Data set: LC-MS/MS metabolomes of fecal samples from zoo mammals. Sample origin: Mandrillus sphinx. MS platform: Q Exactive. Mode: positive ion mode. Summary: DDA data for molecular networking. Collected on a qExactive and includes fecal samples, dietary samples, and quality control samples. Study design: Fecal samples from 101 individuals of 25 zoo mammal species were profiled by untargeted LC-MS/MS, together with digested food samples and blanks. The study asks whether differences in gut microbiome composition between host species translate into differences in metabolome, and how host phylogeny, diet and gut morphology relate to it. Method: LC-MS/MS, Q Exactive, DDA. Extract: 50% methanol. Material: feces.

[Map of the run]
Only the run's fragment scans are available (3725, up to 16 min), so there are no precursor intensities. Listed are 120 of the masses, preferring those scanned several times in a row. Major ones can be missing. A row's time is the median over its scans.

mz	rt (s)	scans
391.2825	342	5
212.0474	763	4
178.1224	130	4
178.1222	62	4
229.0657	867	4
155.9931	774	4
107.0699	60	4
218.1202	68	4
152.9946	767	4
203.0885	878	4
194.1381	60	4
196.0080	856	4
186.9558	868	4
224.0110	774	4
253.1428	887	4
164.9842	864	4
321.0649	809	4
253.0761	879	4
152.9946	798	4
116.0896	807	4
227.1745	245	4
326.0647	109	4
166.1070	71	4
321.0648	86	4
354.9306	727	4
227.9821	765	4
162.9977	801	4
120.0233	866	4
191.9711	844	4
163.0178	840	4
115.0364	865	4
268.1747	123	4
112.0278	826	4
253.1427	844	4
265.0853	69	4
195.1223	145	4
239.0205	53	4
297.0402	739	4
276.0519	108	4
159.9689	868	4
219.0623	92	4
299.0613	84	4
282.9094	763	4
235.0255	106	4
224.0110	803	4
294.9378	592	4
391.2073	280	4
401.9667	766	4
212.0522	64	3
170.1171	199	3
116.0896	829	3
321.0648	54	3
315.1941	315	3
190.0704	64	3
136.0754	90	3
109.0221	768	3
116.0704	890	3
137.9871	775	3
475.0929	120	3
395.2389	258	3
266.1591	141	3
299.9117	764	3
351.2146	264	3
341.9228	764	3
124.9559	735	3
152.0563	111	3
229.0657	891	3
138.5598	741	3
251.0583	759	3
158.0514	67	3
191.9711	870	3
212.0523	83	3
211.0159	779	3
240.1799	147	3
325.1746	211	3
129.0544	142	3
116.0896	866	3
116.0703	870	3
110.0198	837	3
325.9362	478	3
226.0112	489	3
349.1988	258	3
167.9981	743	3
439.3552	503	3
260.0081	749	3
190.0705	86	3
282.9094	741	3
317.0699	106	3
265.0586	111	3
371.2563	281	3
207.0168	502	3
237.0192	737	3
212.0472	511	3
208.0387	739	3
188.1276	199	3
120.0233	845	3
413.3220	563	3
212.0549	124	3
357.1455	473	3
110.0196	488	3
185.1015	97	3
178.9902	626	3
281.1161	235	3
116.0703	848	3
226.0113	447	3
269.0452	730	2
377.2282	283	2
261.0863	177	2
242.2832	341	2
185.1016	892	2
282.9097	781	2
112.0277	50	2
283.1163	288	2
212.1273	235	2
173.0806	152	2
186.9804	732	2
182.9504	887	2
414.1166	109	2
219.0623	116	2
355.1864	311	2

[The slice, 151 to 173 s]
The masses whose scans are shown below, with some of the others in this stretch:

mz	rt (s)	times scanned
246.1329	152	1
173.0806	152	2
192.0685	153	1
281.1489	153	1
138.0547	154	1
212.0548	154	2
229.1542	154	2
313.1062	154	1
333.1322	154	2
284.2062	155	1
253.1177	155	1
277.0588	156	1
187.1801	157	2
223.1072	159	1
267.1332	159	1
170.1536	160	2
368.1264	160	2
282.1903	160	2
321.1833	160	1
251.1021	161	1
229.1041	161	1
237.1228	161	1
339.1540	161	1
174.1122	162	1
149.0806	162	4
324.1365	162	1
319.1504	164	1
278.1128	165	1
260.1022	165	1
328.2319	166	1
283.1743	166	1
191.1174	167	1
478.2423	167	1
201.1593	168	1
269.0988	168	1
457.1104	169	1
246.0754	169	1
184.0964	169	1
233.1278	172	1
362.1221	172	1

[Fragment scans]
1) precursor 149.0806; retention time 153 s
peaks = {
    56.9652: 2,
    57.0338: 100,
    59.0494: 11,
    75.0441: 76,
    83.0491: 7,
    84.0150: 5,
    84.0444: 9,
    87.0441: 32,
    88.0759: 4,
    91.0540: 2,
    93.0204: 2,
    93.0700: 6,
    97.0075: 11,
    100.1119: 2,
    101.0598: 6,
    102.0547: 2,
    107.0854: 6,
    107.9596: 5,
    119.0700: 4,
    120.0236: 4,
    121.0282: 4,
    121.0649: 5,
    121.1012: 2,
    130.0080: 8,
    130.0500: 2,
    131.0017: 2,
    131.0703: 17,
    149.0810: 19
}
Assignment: Composition C6H13O4+; not identified further.
Assigned peaks:
- m/z 149.0810 C6H13O4+ precursor
- m/z 131.0703 C6H11O3+
- m/z 119.0700 C5H11O3+
- m/z 101.0598 C5H9O2+
- m/z 87.0441 C4H7O2+
- m/z 83.0491 C5H7O+
- m/z 75.0441 C3H7O2+
- m/z 59.0494 C3H7O+
- m/z 57.0338 C3H5O+

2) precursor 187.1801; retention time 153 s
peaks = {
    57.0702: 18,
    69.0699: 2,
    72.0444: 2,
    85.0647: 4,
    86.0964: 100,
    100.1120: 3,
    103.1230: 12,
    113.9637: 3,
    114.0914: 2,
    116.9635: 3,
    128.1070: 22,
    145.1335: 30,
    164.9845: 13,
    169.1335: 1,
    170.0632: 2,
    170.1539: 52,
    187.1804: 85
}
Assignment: Likely formula C10H22N2O ([M+H]+, ion C10H23N2O+).
Assigned peaks:
- m/z 187.1804 C10H23N2O+ precursor
- m/z 170.1539 C10H20NO+
- m/z 145.1335 C7H17N2O+
- m/z 128.1070 C7H14NO+
- m/z 103.1230 C5H15N2+
- m/z 86.0964 C5H12N+
- m/z 85.0647 C5H9O+
- m/z 57.0702 C4H9+
Candidates for C10H22N2O [M+H]+, with the chance of each:
- C5:0 Cadaverine, CCCCC(=O)NCCCCCN (in silico): 0.06
- N-(5-aminopentyl)-3-methylbutanamide, CC(C)CC(=O)NCCCCCN (in silico): 0.05
- not listed: 0.89

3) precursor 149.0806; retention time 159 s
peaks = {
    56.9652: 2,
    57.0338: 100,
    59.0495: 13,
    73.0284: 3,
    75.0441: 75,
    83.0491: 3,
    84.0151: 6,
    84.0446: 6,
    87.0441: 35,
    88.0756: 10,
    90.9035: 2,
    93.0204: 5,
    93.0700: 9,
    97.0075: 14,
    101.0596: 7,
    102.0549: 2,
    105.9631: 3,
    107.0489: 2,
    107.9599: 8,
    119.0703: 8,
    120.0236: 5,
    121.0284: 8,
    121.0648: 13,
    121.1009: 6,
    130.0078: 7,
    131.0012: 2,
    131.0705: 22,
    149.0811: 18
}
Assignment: Composition C6H13O4+; not identified further.
Assigned peaks:
- m/z 149.0811 C6H13O4+ precursor
- m/z 131.0705 C6H11O3+
- m/z 119.0703 C5H11O3+
- m/z 101.0596 C5H9O2+
- m/z 87.0441 C4H7O2+
- m/z 75.0441 C3H7O2+
- m/z 59.0495 C3H7O+
- m/z 57.0338 C3H5O+

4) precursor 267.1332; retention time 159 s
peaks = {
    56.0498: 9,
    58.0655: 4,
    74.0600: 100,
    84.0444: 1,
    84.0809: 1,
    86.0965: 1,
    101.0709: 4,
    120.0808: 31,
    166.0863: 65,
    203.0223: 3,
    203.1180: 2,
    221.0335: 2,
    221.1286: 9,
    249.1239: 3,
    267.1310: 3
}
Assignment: Neutral formula C13H18N2O4 ([M+H]+); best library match H-Thr-Phe-OH, SMILES CC(O)C(N)C(=O)NC(Cc1ccccc1)C(=O)O. Regioisomers cannot be ruled out by MS2.
Assigned peaks:
- m/z 267.1310 C13H19N2O4+ precursor
- m/z 249.1239 C13H17N2O3+
- m/z 221.1286 C12H17N2O2+
- m/z 203.1180 C12H15N2O+
- m/z 166.0863 C9H12NO2+
- m/z 120.0808 C8H10N+ phenylalanine immonium
- m/z 101.0709 C4H9N2O+
- m/z 86.0965 C5H12N+
- m/z 84.0809 C5H10N+
- m/z 84.0444 C4H6NO+
- m/z 74.0600 C3H8NO+
- m/z 58.0655 C3H8N+
- m/z 56.0498 C3H6N+

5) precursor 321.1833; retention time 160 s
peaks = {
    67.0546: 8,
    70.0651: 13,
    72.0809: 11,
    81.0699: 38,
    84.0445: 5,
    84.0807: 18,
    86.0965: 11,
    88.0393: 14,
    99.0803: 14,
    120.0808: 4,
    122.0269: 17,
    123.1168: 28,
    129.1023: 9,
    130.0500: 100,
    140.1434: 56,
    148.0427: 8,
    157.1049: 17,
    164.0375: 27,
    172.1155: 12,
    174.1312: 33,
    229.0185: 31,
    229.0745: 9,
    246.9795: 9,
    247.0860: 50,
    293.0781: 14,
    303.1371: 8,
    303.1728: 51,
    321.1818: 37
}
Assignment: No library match. Candidate ion formulas, none certain: C14H29N2O4S+ 0.75. The first would be C14H28N2O4S as [M+H]+. Under C14H29N2O4S+: assigned product ions: 303.1728 C14H27N2O3S+, 174.1312 C9H20NS+, 172.1155 C9H18NS+, 164.0375 C5H10NO3S+, 157.1049 C9H17S+, 148.0427 C5H10NO2S+, 140.1434 C9H18N+, 130.0500 C5H8NO3+, 129.1023 C6H13N2O+, 123.1168 C9H15+, 122.0269 C3H8NO2S+, 120.0808 C8H10N+, 99.0803 C6H11O+, 88.0393 C3H6NO2+, 86.0965 C5H12N+, 84.0807 C5H10N+, 84.0445 C4H6NO+, 81.0699 C6H9+, 72.0809 C4H10N+, 70.0651 C4H8N+, 67.0546 C5H7+. Losses from the precursor: H2O to 303.1728.

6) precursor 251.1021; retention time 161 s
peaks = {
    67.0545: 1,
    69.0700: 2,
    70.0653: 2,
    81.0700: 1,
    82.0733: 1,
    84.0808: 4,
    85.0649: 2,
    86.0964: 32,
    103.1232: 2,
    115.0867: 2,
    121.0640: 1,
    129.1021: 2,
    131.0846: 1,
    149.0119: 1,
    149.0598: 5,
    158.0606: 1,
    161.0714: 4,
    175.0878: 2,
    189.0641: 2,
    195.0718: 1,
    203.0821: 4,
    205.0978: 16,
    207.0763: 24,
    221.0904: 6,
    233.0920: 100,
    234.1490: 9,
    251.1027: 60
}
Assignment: Composition C12H15N2O4+; not identified further.
Assigned peaks:
- m/z 251.1027 C12H15N2O4+ precursor
- m/z 233.0920 C12H13N2O3+
- m/z 207.0763 C10H11N2O3+
- m/z 205.0978 C11H13N2O2+
- m/z 149.0598 C9H9O2+
- m/z 84.0808 C5H10N+

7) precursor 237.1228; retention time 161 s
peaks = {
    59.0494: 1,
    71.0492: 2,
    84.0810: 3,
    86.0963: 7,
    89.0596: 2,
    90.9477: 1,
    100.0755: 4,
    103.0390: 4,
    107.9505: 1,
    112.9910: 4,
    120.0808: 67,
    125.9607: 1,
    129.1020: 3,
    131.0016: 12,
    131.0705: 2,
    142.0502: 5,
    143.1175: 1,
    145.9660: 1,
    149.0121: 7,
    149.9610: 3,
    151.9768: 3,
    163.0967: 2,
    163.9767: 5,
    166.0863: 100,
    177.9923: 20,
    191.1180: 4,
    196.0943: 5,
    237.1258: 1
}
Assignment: Likely formula C12H16N2O3 ([M+H]+, ion C12H17N2O3+). Likely class: Carboxylic acids and derivatives.
Assigned peaks:
- m/z 237.1258 C12H17N2O3+ precursor
- m/z 191.1180 C11H15N2O+
- m/z 166.0863 C9H12NO2+
- m/z 142.0502 C6H8NO3+
- m/z 120.0808 C8H10N+
- m/z 86.0963 C5H12N+
Candidates for C12H16N2O3 [M+H]+, with the chance of each:
- Ala-phe, CC(N)C(=O)NC(Cc1ccccc1)C(=O)O: 0.29
- not listed: 0.71

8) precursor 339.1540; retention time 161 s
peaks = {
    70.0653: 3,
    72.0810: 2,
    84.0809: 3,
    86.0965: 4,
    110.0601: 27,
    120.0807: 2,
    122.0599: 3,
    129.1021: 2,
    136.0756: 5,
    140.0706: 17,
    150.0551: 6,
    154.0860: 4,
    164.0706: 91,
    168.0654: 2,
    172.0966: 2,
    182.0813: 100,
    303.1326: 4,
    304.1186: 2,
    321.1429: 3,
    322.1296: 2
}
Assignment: Composition C16H23N2O6+; not identified further.
Assigned peaks:
- m/z 182.0813 C9H12NO3+
- m/z 164.0706 C9H10NO2+
- m/z 154.0860 C8H12NO2+
- m/z 150.0551 C8H8NO2+
- m/z 140.0706 C7H10NO2+
- m/z 136.0756 C8H10NO+
- m/z 110.0601 C6H8NO+
- m/z 86.0965 C5H12N+

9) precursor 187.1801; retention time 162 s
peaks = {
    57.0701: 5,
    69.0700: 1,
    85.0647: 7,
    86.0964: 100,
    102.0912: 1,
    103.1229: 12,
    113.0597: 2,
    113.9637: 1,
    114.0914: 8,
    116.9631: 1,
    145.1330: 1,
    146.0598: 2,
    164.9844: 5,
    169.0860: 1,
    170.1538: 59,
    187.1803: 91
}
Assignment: Likely formula C10H22N2O ([M+H]+, ion C10H23N2O+).
Assigned peaks:
- m/z 187.1803 C10H23N2O+ precursor
- m/z 170.1538 C10H20NO+
- m/z 114.0914 C6H12NO+
- m/z 103.1229 C5H15N2+
- m/z 86.0964 C5H12N+
- m/z 85.0647 C5H9O+
- m/z 57.0701 C4H9+
Candidates for C10H22N2O [M+H]+, with the chance of each:
- C5:0 Cadaverine, CCCCC(=O)NCCCCCN (in silico): 0.06
- N-(5-aminopentyl)-3-methylbutanamide, CC(C)CC(=O)NCCCCCN (in silico): 0.05
- not listed: 0.89

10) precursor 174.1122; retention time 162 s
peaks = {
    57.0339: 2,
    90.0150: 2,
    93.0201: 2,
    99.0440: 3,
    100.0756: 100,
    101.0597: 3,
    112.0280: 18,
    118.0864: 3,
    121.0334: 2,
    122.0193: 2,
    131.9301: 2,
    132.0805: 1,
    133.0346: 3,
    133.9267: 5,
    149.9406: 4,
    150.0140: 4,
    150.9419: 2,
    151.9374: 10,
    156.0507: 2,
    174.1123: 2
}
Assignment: Likely formula C8H15NO3 ([M+H]+, ion C8H16NO3+).
Assigned peaks:
- m/z 174.1123 C8H16NO3+ precursor
- m/z 100.0756 C5H10NO+

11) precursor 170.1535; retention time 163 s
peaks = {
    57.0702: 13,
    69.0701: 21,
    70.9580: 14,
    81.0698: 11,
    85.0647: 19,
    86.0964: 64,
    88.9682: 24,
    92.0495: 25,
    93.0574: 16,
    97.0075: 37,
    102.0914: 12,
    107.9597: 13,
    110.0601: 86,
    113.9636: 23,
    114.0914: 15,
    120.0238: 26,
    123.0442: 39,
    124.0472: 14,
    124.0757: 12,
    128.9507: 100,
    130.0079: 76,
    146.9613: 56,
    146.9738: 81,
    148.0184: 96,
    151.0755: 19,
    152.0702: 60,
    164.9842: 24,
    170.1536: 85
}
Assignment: Appears at about the same time as scan 2, and the two masses fit one molecule, C10H22N2O, as [M+H]+ there and [M+H-NH3]+ here. So this ion is probably C10H20NO+.

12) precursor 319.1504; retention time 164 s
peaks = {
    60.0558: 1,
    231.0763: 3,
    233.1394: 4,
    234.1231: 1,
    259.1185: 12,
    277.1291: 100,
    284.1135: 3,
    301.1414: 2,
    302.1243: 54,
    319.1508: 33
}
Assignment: Ion formula probably C14H19N6O3+.
Assigned peaks:
- m/z 319.1508 C14H19N6O3+ precursor
- m/z 302.1243 C14H16N5O3+
- m/z 277.1291 C13H17N4O3+
- m/z 259.1185 C13H15N4O2+
- m/z 233.1394 C12H17N4O+

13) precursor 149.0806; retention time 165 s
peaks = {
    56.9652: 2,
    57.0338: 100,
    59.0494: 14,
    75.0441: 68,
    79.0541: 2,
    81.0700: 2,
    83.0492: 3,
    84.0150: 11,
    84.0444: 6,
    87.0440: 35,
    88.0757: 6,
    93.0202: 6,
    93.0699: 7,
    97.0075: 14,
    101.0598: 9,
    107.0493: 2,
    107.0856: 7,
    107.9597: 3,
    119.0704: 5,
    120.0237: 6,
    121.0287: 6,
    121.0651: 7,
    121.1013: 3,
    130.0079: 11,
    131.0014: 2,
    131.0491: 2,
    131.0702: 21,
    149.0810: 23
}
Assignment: Composition C6H13O4+; not identified further.
Assigned peaks:
- m/z 149.0810 C6H13O4+ precursor
- m/z 131.0702 C6H11O3+
- m/z 119.0704 C5H11O3+
- m/z 101.0598 C5H9O2+
- m/z 87.0440 C4H7O2+
- m/z 75.0441 C3H7O2+
- m/z 59.0494 C3H7O+
- m/z 57.0338 C3H5O+

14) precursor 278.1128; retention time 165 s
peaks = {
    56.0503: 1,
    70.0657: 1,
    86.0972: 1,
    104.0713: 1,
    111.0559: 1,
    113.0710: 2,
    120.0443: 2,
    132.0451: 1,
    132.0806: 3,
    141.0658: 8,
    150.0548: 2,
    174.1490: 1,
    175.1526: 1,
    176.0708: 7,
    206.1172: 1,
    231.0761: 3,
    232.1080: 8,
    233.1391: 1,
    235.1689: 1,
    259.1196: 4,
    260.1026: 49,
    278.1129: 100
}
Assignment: Likely formula C13H15N3O4 ([M+H]+, ion C13H16N3O4+).
Assigned peaks:
- m/z 278.1129 C13H16N3O4+ precursor
- m/z 260.1026 C13H14N3O3+
- m/z 232.1080 C12H14N3O2+
- m/z 231.0761 C12H11N2O3+
- m/z 176.0708 C10H10NO2+
- m/z 141.0658 C6H9N2O2+
- m/z 132.0806 C9H10N+
- m/z 120.0443 C7H6NO+

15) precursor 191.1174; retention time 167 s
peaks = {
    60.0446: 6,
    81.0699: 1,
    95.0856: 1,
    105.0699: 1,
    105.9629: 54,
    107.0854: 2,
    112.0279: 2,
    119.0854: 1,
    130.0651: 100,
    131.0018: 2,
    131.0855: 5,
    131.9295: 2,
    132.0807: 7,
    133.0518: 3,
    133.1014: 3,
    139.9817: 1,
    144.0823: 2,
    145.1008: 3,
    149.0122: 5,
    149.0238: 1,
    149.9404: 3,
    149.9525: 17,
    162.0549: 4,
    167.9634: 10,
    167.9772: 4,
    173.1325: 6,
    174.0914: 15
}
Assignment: Ion formula probably C11H15N2O+. The call may need more than this one scan.
Assigned peaks:
- m/z 174.0914 C11H12NO+
- m/z 132.0807 C9H10N+
- m/z 131.0855 C10H11+
- m/z 130.0651 C9H8N+
- m/z 60.0446 C2H6NO+
Candidates for C11H14N2O [M+H]+, with the chance of each:
- Tryptophanol, NC(CO)Cc1c[nH]c2ccccc12: 0.43
- not listed: 0.57

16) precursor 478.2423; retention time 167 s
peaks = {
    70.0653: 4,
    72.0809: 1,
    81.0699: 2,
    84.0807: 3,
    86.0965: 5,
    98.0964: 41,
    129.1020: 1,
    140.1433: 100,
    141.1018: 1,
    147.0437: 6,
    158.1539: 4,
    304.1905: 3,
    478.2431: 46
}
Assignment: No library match. Candidate ion formulas, none certain: C25H36NO8+ 0.88. Under C25H36NO8+: fragment formulas: 158.1539 C9H20NO+, 147.0437 C9H7O2+.

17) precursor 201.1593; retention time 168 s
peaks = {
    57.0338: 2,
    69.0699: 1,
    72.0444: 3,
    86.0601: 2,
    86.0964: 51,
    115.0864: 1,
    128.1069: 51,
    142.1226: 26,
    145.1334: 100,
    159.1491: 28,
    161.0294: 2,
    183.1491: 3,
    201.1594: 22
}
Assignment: C10H20N2O2, [M+H]+, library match (level 2). SMILES CCC(=O)NCCCCCNC(C)=O Isomers are not excluded.
Assigned peaks:
- m/z 201.1594 C10H21N2O2+ precursor
- m/z 183.1491 C10H19N2O+
- m/z 159.1491 C8H19N2O+
- m/z 145.1334 C7H17N2O+
- m/z 142.1226 C8H16NO+
- m/z 128.1069 C7H14NO+
- m/z 86.0964 C5H12N+
- m/z 86.0601 C4H8NO+
- m/z 72.0444 C3H6NO+
- m/z 69.0699 C5H9+
- m/z 57.0338 C3H5O+

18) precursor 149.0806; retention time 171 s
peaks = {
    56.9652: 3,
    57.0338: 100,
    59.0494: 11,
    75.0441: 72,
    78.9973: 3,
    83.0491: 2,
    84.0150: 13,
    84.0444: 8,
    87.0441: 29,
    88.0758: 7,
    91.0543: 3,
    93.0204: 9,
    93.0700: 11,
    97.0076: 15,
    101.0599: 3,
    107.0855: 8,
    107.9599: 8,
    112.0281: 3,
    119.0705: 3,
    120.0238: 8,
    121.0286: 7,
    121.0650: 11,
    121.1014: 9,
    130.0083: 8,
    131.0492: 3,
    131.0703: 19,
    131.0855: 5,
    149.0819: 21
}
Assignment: Composition C6H13O4+; not identified further.
Assigned peaks:
- m/z 149.0819 C6H13O4+ precursor
- m/z 131.0703 C6H11O3+
- m/z 87.0441 C4H7O2+
- m/z 75.0441 C3H7O2+
- m/z 59.0494 C3H7O+
- m/z 57.0338 C3H5O+

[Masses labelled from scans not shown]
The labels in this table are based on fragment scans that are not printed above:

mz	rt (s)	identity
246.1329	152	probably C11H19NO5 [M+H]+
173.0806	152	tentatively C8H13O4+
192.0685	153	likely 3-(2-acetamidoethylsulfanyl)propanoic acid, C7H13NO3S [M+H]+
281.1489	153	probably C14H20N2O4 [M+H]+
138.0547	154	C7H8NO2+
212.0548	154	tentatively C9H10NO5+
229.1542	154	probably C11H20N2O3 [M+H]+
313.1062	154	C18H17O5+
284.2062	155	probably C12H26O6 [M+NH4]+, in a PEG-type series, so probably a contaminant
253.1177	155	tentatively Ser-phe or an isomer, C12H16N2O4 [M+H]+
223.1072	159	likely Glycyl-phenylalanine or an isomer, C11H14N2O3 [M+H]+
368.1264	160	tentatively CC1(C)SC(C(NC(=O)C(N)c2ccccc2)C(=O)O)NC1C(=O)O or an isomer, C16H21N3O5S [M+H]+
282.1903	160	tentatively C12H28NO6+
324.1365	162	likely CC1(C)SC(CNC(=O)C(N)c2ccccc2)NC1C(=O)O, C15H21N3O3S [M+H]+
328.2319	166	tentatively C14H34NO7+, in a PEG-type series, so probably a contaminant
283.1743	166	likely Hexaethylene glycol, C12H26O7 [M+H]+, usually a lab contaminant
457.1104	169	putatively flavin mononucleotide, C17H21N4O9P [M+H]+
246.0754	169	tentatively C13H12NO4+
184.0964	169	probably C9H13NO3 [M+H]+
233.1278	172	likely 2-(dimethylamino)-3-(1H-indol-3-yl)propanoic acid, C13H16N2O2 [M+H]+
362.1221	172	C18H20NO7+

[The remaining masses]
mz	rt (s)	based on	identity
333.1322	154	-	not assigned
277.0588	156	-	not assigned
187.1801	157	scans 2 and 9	probably C10H22N2O [M+H]+
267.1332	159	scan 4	putatively H-Thr-Phe-OH, C13H18N2O4 [M+H]+
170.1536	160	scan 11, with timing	probably [M+H-NH3]+ of the molecule that gives 187.1801 (C10H22N2O)
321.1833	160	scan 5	not assigned
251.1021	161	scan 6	C12H15N2O4+
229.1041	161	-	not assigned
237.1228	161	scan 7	probably C12H16N2O3 [M+H]+
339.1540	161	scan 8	C16H23N2O6+
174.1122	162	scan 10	probably C8H15NO3 [M+H]+
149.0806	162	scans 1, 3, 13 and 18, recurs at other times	C6H13O4+ (perhaps background, or a peak's tail)
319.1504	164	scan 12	tentatively C14H19N6O3+
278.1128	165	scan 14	probably C13H15N3O4 [M+H]+
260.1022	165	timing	probably [M+H-H2O]+ of the molecule that gives 278.1128 (C13H15N3O4)
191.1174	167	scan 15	tentatively C11H15N2O+
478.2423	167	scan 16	not assigned
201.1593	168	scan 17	putatively CCC(=O)NCCCCCNC(C)=O, C10H20N2O2 [M+H]+
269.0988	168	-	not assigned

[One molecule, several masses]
- At 157 s, 2 masses probably come from one molecule, C10H22N2O: 187.1801 [M+H]+ and 170.1536 [M+H-NH3]+.
- At 165 s, 2 masses probably come from one molecule, C13H15N3O4: 278.1128 [M+H]+ and 260.1022 [M+H-H2O]+.